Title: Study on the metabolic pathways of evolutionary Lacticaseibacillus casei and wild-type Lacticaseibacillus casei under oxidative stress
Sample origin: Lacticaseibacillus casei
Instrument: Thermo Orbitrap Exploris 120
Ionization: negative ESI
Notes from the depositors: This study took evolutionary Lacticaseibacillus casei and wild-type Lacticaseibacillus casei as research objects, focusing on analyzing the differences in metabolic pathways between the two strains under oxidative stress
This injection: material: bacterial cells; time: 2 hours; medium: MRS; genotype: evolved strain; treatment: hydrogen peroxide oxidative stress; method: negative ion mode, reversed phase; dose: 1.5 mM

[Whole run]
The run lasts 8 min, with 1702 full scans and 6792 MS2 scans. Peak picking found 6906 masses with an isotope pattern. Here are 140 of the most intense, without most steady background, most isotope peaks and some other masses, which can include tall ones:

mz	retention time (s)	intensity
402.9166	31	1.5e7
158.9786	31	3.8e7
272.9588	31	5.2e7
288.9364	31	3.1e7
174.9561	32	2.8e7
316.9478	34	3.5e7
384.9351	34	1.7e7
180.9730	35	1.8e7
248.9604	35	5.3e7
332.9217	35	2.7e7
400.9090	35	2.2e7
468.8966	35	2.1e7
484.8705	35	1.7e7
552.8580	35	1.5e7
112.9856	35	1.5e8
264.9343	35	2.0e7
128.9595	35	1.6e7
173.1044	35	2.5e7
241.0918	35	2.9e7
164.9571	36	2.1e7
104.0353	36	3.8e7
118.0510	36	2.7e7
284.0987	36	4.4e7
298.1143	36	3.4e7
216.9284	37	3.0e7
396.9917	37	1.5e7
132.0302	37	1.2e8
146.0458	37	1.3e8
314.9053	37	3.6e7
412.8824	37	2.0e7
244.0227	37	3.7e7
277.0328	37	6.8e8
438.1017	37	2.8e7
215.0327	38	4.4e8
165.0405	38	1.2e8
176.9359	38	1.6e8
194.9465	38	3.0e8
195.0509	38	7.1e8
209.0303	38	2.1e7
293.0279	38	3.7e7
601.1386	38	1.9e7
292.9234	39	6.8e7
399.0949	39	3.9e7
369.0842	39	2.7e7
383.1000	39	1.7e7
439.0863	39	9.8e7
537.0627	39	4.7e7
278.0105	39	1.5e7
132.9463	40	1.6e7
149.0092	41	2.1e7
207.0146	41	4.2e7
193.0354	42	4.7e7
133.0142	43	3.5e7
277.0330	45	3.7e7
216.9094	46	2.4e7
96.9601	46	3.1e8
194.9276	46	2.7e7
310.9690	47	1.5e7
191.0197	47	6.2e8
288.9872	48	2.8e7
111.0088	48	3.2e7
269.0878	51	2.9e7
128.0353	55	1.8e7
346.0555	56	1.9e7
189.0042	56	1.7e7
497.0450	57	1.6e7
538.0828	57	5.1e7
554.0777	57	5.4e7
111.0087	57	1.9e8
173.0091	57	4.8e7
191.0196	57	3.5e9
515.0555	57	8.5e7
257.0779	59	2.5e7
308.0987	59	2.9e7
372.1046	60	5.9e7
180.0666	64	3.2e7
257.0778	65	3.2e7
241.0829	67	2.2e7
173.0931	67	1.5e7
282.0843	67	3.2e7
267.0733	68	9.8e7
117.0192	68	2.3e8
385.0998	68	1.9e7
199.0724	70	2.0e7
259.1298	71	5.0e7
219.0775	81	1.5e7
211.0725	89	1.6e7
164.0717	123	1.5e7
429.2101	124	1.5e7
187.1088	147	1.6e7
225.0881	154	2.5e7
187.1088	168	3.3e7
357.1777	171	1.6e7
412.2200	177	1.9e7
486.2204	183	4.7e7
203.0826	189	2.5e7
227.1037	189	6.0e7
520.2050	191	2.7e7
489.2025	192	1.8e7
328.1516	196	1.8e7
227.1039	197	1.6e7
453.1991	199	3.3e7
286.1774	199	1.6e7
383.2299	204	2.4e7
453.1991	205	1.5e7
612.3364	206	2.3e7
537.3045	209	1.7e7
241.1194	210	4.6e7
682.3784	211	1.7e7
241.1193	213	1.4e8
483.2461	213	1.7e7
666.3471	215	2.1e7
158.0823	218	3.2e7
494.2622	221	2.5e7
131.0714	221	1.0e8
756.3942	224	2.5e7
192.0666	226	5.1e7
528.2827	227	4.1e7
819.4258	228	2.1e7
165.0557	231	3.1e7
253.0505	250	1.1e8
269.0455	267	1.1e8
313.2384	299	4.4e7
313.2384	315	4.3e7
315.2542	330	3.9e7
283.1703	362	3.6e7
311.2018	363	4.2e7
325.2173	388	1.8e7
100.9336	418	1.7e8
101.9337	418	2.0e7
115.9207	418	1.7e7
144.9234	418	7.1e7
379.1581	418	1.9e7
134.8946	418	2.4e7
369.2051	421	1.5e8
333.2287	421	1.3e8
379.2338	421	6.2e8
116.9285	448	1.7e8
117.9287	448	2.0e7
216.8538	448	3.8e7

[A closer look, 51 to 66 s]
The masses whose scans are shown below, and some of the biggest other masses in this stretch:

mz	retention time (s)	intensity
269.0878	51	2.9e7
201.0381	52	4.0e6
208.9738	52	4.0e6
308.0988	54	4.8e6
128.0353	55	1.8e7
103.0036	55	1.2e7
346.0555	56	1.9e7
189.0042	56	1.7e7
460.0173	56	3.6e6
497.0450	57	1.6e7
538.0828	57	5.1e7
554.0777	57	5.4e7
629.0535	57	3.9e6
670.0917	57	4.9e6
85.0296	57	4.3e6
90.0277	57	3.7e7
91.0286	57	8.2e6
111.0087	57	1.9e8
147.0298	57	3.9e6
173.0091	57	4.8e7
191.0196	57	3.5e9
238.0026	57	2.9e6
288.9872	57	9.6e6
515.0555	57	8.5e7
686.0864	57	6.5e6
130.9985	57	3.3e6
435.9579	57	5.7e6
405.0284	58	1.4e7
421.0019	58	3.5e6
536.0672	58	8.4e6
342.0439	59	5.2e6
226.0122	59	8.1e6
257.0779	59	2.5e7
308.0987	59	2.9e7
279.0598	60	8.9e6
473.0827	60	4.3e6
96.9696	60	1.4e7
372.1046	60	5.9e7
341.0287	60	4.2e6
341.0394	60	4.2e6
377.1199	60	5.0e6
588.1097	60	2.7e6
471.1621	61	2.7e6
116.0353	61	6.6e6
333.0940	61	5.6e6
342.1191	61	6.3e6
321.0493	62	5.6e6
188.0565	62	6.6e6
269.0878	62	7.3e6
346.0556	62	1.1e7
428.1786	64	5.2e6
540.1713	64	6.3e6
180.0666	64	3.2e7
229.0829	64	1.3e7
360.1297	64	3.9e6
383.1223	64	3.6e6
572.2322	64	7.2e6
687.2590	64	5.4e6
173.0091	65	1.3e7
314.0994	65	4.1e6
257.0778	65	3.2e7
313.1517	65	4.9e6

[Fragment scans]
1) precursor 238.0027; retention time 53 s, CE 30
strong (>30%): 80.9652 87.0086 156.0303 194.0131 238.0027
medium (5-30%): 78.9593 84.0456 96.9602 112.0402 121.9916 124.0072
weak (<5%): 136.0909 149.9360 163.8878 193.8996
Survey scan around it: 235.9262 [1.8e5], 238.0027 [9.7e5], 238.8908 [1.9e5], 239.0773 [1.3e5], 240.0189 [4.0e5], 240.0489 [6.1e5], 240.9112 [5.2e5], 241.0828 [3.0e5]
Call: C6H8NO7S-; most likely C6H9NO7S as [M-H]-. No structure assigned. Confidence 0.99.
Structure candidates for C6H9NO7S [M-H]-, most likely first:
- CC(=O)C(=O)NC(CS(=O)(=O)O)C(=O)O (in silico): 13%
- CC(NC(=O)C1OC1C(=O)O)S(=O)(=O)O (in silico): 5%
- 2-(aminomethyl)-4,7-dioxo-1,3-dioxepane-2-sulfonic acid, NCC1(S(=O)(=O)O)OC(=O)CCC(=O)O1: 3%
- none of these: 79%
Peak assignments:
- 238.0027 precursor
- 194.0131 C5H8NO5S- (CO2 lost)
- 156.0303 C6H6NO4- (H2O3S lost)
- 124.0072 C2H6NO3S- (C4H2O4 lost)
- 121.9916 C2H4NO3S- (C4H4O4 lost)
- 112.0402 C5H6NO2- (CH2O5S lost)
- 96.9602 HO4S- (C6H7NO3 lost)
- 87.0086 C3H3O3- (C3H5NO4S lost)
- 84.0456 C4H6NO- (C2H2O6S lost)
- 80.9652 HO3S- (C6H7NO4 lost)

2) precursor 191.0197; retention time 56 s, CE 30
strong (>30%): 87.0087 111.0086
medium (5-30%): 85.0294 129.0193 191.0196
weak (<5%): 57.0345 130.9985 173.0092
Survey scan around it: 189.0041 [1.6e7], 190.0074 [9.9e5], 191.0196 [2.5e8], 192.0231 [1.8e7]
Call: C6H8O7, seen as [M-H]-. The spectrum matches Citric acid, C(=O)(O)C(O)(CC(=O)O)CC(=O)O (MSI level 2). Regioisomers cannot be ruled out by MS2. Class: Organic acids and derivatives / Carboxylic acids and derivatives.
Peak assignments:
- 191.0196 precursor
- 173.0092 C6H5O6- (H2O lost)
- 130.9985 C4H3O5- from *C(O)(CC(=O)O)C(=O)O
- 129.0193 C5H5O4- (CH2O3 lost)
- 111.0086 C5H3O3- (CH4O4 lost)
- 87.0087 C3H3O3- (C3H4O4 lost)
- 85.0294 C4H5O2- (C2H2O5 lost)
- 57.0345 C3H5O- (C3H2O6 lost)

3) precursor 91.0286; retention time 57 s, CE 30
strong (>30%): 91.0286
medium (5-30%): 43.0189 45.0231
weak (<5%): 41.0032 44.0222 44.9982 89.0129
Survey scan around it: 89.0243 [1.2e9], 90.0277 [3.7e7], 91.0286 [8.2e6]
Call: Losses from the precursor: CH2O2 to 45.0231. Small ions: 43.0189 C2H3O-. No formula scored well. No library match.

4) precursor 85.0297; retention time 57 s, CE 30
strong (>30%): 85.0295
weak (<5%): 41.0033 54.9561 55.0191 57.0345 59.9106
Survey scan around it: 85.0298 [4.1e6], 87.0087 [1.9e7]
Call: Comes out with scan 2, which has this ion among its fragments, so it may be a piece formed before the scan. Going by this scan only: C4H5O2-; most likely C4H6O2 as [M-H]-. No structure assigned. Confidence 0.83.
Structure candidates for C4H6O2 [M-H]-, most likely first:
- Methacrylic acid, C=C(C)C(=O)O: 22%
- 5-oxabicyclo[2.1.0]pentan-1-ol, OC12CCC1O2: 8%
- Cyclopropane carboxylic acid, O=C(O)C1CC1: 5%
- none of these: 65%
Peak assignments:
- 85.0295 precursor
- 57.0345 C3H5O- (CO lost)
- 55.0191 C3H3O- (CH2O lost)
- 41.0033 C2HO- (C2H4O lost)

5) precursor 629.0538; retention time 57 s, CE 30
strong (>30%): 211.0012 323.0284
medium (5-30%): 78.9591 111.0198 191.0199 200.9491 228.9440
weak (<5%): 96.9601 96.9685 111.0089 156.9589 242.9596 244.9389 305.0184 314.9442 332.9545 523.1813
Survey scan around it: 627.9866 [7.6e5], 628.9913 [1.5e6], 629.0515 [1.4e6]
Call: C18H23N4O17P2-; most likely C18H24N4O17P2 as [M-H]-. No structure assigned. Confidence 0.76. The spectrum may be mixed.
Peak assignments:
- 323.0284 C9H12N2O9P-
- 211.0012 C5H8O7P-
- 191.0199 C6H7O7-
- 111.0198 C4H3N2O2-
- 78.9591 O3P-

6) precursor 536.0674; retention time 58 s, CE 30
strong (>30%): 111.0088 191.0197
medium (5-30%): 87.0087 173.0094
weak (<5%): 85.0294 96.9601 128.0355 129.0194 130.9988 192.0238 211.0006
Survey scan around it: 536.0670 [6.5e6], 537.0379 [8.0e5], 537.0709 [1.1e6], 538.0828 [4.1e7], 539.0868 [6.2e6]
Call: C16H19N5O14P-; most likely C16H20N5O14P as [M-H]-. No structure assigned. Confidence 0.78.
Structure candidates for C16H20N5O14P [M-H]-, most likely first:
- Nc1nc2c(ncn2C2OC(COP(=O)(O)OC(=O)CC(O)(CC(=O)O)C(=O)O)C(O)C2O)c(=O)[nH]1 (in silico): 16%
- none of these: 84%
Peak assignments:
- 191.0197 C6H7O7-
- 173.0094 C6H5O6-
- 129.0194 C5H5O4-
- 111.0088 C5H3O3-
- 87.0087 C3H3O3-
- 85.0294 C4H5O2-

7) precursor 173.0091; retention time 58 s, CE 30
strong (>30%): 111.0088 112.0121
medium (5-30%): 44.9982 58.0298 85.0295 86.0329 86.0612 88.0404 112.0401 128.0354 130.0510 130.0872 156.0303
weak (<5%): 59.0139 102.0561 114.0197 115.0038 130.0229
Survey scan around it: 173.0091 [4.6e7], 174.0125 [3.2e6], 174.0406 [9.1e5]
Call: C6H5O6-; most likely C6H6O6 as [M-H]-. No structure assigned. Some main peaks are unassigned, so the spectrum may be mixed.

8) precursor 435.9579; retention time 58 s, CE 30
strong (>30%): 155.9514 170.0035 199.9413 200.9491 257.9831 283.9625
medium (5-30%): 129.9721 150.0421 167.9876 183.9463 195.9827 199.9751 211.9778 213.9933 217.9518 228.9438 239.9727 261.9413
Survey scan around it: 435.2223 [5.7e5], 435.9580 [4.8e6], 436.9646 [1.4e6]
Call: Likely inorganic or metal-containing ion. Confidence 0.80.

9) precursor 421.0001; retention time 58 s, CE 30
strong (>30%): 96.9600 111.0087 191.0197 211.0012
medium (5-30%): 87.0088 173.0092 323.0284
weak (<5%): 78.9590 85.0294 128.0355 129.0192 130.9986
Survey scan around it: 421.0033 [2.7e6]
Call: Small ions: 173.0092 C6H5O6-, 111.0087 C5H3O3-, 87.0088 C3H3O3-. Formula candidates: C15H14ClO10S- 0.13. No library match.

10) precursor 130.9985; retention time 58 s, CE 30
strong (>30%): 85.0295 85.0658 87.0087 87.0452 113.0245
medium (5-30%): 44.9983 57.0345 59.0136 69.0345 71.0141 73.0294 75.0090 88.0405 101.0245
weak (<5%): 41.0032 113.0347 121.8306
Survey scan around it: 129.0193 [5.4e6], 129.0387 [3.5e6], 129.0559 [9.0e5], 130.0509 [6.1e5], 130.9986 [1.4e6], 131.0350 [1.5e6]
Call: C4H3O5-; most likely C4H4O5 as [M-H]-. No structure assigned. Some main peaks are unassigned, so the spectrum may be mixed. The spectrum may be mixed.

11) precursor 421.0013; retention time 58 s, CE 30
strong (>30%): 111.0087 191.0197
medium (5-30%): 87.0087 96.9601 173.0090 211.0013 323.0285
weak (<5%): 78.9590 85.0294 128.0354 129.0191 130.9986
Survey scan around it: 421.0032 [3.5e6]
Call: Small ions: 173.0090 C6H5O6-, 111.0087 C5H3O3-, 87.0087 C3H3O3-. Formula candidates: C15H10N4O7PS- 0.10. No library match.

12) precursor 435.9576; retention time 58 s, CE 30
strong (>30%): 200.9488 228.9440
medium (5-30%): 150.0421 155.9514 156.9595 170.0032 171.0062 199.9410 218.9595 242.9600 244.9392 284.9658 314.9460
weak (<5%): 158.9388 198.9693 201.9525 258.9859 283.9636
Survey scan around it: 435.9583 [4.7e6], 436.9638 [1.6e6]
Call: Likely inorganic or metal-containing ion. Confidence 0.80.

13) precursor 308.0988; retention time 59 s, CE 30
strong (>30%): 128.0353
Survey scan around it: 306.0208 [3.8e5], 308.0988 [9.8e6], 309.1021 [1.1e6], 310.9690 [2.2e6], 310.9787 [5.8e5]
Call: C11H18NO9-; most likely C11H19NO9 as [M-H]-. No structure assigned. This scan alone may not settle the call. Confidence 0.88.
Structure candidates for C11H19NO9 [M-H]-, most likely first:
- NC(CCC(=O)OC1OC(CO)C(O)C(O)C1O)C(=O)O: 9%
- NC(CCC(=O)OC(C=O)C(O)C(O)C(O)CO)C(=O)O: 5%
- NC(CCC(=O)O)C(=O)OCC(=O)C(O)C(O)C(O)CO: 3%
- none of these: 83%
Peak assignments:
- 128.0353 C5H6NO3- (C6H12O6 lost)

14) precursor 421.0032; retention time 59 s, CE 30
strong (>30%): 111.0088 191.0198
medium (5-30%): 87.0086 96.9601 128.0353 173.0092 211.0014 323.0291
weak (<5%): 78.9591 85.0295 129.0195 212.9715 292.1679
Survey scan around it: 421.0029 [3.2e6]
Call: Small ions: 173.0092 C6H5O6-, 128.0353 C5H6NO3-, 111.0088 C5H3O3-, 87.0086 C3H3O3-. Formula candidates: C13H15N2O8P2S- 0.10. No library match.

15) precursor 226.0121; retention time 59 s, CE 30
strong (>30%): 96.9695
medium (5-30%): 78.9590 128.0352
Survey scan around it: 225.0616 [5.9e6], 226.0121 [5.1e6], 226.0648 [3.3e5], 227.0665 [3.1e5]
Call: C5H9NO7P-; most likely C5H10NO7P as [M-H]-. No structure assigned. Confidence 1.00. Class: Carboxylic acids and derivatives.
Structure candidates for C5H10NO7P [M-H]-, most likely first:
- gamma-Glutamyl phosphate, NC(CCC(=O)OP(=O)(O)O)C(=O)O: 29%
- none of these: 71%
Peak assignments:
- 128.0352 C5H6NO3- (H3PO4 lost)
- 96.9695 H2O4P- (C5H7NO3 lost)
- 78.9590 O3P- (C5H9NO4 lost)

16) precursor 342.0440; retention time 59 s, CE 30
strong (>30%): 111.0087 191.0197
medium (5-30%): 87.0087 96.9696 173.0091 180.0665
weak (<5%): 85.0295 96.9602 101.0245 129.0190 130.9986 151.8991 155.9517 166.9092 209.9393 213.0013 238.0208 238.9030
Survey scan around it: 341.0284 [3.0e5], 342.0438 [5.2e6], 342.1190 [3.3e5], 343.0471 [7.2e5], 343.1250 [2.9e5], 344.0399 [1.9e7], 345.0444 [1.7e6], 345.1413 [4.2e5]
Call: Small ions: 173.0091 C6H5O6-, 111.0087 C5H3O3-, 87.0087 C3H3O3-. No formula scored well. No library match.

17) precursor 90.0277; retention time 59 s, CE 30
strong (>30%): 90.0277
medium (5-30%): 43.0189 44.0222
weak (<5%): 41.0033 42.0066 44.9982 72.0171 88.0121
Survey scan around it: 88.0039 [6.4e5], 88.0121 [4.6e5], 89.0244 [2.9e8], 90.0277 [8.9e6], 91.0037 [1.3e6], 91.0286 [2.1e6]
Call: Ion formula C3H5O3-; adduct and structure open. What was isolated is the M+1 isotope of that ion.

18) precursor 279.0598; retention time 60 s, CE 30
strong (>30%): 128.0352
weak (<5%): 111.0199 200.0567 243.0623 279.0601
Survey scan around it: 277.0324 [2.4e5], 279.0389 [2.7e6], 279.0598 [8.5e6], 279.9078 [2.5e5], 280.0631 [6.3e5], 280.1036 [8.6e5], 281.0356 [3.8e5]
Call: Ion formula C10H12N2NaO6-; adduct and structure open. Another ion of the same compound would help confirm this. Confidence 0.97.
Peak assignments:
- 279.0601 precursor
- 128.0352 C5H6NO3- (C5H6NNaO3 lost)

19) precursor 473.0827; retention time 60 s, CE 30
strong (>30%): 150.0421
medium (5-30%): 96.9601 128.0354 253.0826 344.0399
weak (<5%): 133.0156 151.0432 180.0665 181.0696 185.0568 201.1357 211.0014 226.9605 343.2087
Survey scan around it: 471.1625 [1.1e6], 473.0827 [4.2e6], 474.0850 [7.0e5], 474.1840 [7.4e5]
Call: Losses from the precursor: C5H7NO3 to 344.0399. Small ions: 128.0354 C5H6NO3-. No formula scored well. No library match.

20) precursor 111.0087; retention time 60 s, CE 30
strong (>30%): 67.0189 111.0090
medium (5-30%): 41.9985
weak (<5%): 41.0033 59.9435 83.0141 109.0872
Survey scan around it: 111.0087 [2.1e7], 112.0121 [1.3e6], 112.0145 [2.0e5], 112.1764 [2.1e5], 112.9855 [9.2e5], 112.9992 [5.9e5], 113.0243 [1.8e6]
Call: Comes out with scan 2, which has this ion among its fragments, so it may be a piece broken off in the ion source. Without that clue: Ion formula C5H3O3-; adduct and structure open. Confidence 1.00.
Peak assignments:
- 111.0090 precursor
- 67.0189 C4H3O- (CO2 lost)
- 41.0033 C2HO- (C3H2O2 lost)

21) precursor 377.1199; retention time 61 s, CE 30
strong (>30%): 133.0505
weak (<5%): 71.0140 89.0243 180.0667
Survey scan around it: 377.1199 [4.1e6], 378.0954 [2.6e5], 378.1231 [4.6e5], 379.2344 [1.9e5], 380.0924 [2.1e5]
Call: [2M-H]- of C7H11NO5, probably N-acetyl-dl-glutamic acid, CC(=O)NC(CCC(=O)O)C(=O)O. Confidence 0.85. Class: Carboxylic acids and derivatives. Another ion of the same compound would help confirm this.
Peak assignments:
- 133.0505 C5H9O4-

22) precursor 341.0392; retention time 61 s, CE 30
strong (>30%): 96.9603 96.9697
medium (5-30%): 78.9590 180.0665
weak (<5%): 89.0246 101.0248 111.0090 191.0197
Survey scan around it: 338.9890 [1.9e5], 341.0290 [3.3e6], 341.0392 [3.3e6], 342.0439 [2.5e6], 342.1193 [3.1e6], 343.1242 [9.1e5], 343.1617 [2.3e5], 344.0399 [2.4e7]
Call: Likely inorganic or metal-containing ion. Confidence 0.80. The spectrum may be mixed.

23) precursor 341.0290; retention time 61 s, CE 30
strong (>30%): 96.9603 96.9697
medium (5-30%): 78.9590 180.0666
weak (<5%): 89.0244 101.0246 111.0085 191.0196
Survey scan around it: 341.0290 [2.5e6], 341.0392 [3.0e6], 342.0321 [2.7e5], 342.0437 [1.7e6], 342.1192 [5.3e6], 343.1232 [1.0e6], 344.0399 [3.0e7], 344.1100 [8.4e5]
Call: Likely inorganic or metal-containing ion. This scan alone may not settle the call. Confidence 0.78. The spectrum may be mixed.

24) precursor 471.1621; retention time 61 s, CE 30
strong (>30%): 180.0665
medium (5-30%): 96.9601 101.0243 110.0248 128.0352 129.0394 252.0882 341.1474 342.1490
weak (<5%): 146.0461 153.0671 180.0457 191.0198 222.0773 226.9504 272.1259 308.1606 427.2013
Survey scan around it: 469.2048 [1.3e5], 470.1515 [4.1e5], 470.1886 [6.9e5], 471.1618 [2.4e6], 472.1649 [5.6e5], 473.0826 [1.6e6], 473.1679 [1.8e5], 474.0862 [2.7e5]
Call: Small ions: 128.0352 C5H6NO3-, 110.0248 C5H4NO2-, 101.0243 C4H5O3-. No formula scored well. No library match.

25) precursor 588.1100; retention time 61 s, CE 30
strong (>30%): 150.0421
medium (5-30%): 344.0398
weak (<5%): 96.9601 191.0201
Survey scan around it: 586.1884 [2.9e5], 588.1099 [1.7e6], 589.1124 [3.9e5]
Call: C19H23N7O13P-; most likely C19H24N7O13P as [M-H]-. No structure assigned. Confidence 0.87. Class: Purine nucleotides.
Structure candidates for C19H24N7O13P [M-H]-, most likely first:
- N=c1nc(O)c2ncn(C3OC(COP(=O)(O)OC4C(O)C(CO)OC4n4ccc(O)nc4=O)C(O)C3O)c2[nH]1: 13%
- Nc1nc2c(ncn2C2OC(COP(=O)(O)OC3C(CO)OC(n4ccc(=O)[nH]c4=O)C3O)C(O)C2O)c(=O)[nH]1: 7%
- Nc1nc2c(ncn2C2OC(CO)C(OP(=O)(O)OCC3OC(n4ccc(=O)[nH]c4=O)C(O)C3O)C2O)c(=O)[nH]1: 7%
- none of these: 73%
Peak assignments:
- 150.0421 C5H4N5O-

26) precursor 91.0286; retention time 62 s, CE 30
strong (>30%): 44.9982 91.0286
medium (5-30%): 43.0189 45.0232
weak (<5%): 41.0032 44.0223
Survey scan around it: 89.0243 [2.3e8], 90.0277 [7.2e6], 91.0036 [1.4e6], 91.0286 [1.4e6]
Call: Small ions: 43.0189 C2H3O-. No formula scored well. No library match. The spectrum may be mixed.

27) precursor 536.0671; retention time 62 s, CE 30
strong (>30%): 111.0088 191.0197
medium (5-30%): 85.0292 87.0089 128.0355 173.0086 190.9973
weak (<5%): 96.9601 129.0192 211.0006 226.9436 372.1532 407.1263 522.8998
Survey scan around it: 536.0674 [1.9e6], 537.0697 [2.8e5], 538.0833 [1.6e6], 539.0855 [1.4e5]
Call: C16H19N5O14P-; most likely C16H20N5O14P as [M-H]-. No structure assigned. Confidence 0.78.
Structure candidates for C16H20N5O14P [M-H]-, most likely first:
- Nc1nc2c(ncn2C2OC(COP(=O)(O)OC(=O)CC(O)(CC(=O)O)C(=O)O)C(O)C2O)c(=O)[nH]1 (in silico): 16%
- none of these: 84%
Peak assignments:
- 191.0197 C6H7O7-
- 173.0086 C6H5O6-
- 128.0355 C5H6NO3-
- 111.0088 C5H3O3-
- 87.0089 C3H3O3-
- 85.0292 C4H5O2-

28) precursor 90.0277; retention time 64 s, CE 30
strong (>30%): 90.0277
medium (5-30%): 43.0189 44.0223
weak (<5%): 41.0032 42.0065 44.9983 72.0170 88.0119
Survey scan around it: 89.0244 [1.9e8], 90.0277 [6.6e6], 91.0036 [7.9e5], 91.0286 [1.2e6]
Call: Ion formula C3H5O3-; adduct and structure open. What was isolated is the M+1 isotope of that ion.

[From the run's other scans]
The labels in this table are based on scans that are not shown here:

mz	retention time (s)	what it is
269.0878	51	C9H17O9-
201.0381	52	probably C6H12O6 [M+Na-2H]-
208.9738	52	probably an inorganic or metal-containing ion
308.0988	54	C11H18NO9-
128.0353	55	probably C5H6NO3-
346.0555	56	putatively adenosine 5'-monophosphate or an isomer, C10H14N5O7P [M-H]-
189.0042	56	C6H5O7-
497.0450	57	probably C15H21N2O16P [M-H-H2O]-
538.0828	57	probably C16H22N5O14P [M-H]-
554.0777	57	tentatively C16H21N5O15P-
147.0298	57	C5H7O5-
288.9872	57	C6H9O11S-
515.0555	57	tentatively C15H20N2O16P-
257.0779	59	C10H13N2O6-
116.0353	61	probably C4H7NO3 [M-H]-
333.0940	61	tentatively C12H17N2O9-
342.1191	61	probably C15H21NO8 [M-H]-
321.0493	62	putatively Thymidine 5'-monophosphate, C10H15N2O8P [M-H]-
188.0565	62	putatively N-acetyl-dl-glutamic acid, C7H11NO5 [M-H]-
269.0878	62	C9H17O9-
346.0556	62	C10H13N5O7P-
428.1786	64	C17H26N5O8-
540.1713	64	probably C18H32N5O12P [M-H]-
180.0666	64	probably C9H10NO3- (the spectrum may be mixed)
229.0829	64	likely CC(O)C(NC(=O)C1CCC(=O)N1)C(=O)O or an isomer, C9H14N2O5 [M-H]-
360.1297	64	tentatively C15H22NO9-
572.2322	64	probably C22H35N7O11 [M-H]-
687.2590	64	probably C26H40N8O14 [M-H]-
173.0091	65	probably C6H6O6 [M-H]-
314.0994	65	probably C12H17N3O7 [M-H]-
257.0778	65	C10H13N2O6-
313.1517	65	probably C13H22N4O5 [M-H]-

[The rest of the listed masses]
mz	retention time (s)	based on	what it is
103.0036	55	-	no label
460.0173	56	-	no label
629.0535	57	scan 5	probably C18H24N4O17P2 [M-H]- (the spectrum may be mixed)
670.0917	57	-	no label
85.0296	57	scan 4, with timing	C4H5O2-, probably an in-source fragment of the molecule that gives 191.0196 (putatively Citric acid)
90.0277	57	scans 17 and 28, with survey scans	probably an isotope peak of 89.0243
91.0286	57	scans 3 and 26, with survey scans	probably an isotope peak of 89.0243
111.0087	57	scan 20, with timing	C5H3O3-, probably an in-source fragment of the molecule that gives 191.0196 (putatively Citric acid)
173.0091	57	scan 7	probably C6H6O6 [M-H]- (the spectrum may be mixed)
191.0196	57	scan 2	putatively Citric acid, C6H8O7 [M-H]-
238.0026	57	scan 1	probably C6H9NO7S [M-H]-
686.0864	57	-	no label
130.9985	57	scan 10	probably C4H4O5 [M-H]- (the spectrum may be mixed)
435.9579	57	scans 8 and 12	probably an inorganic or metal-containing ion
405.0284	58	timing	probably [2M+Na-2H]- of the molecule that gives 191.0196 (putatively Citric acid)
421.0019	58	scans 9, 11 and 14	no label
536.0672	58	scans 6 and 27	probably C16H20N5O14P [M-H]-
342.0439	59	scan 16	no label
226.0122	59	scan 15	probably C5H10NO7P [M-H]-
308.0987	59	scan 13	probably C11H19NO9 [M-H]-
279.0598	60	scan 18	probably C10H12N2NaO6-
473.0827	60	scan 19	no label
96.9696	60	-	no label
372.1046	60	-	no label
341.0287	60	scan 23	probably an inorganic or metal-containing ion
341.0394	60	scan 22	probably an inorganic or metal-containing ion
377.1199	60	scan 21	likely N-acetyl-dl-glutamic acid, C7H11NO5 [2M-H]-
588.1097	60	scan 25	probably C19H24N7O13P [M-H]-
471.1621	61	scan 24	no label
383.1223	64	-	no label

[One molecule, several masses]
- At 57 s, 4 masses probably come from one molecule, putatively Citric acid (C6H8O7): 191.0196 [M-H]-, 405.0284 [2M+Na-2H]-, 85.0296 fragment and 111.0087 fragment.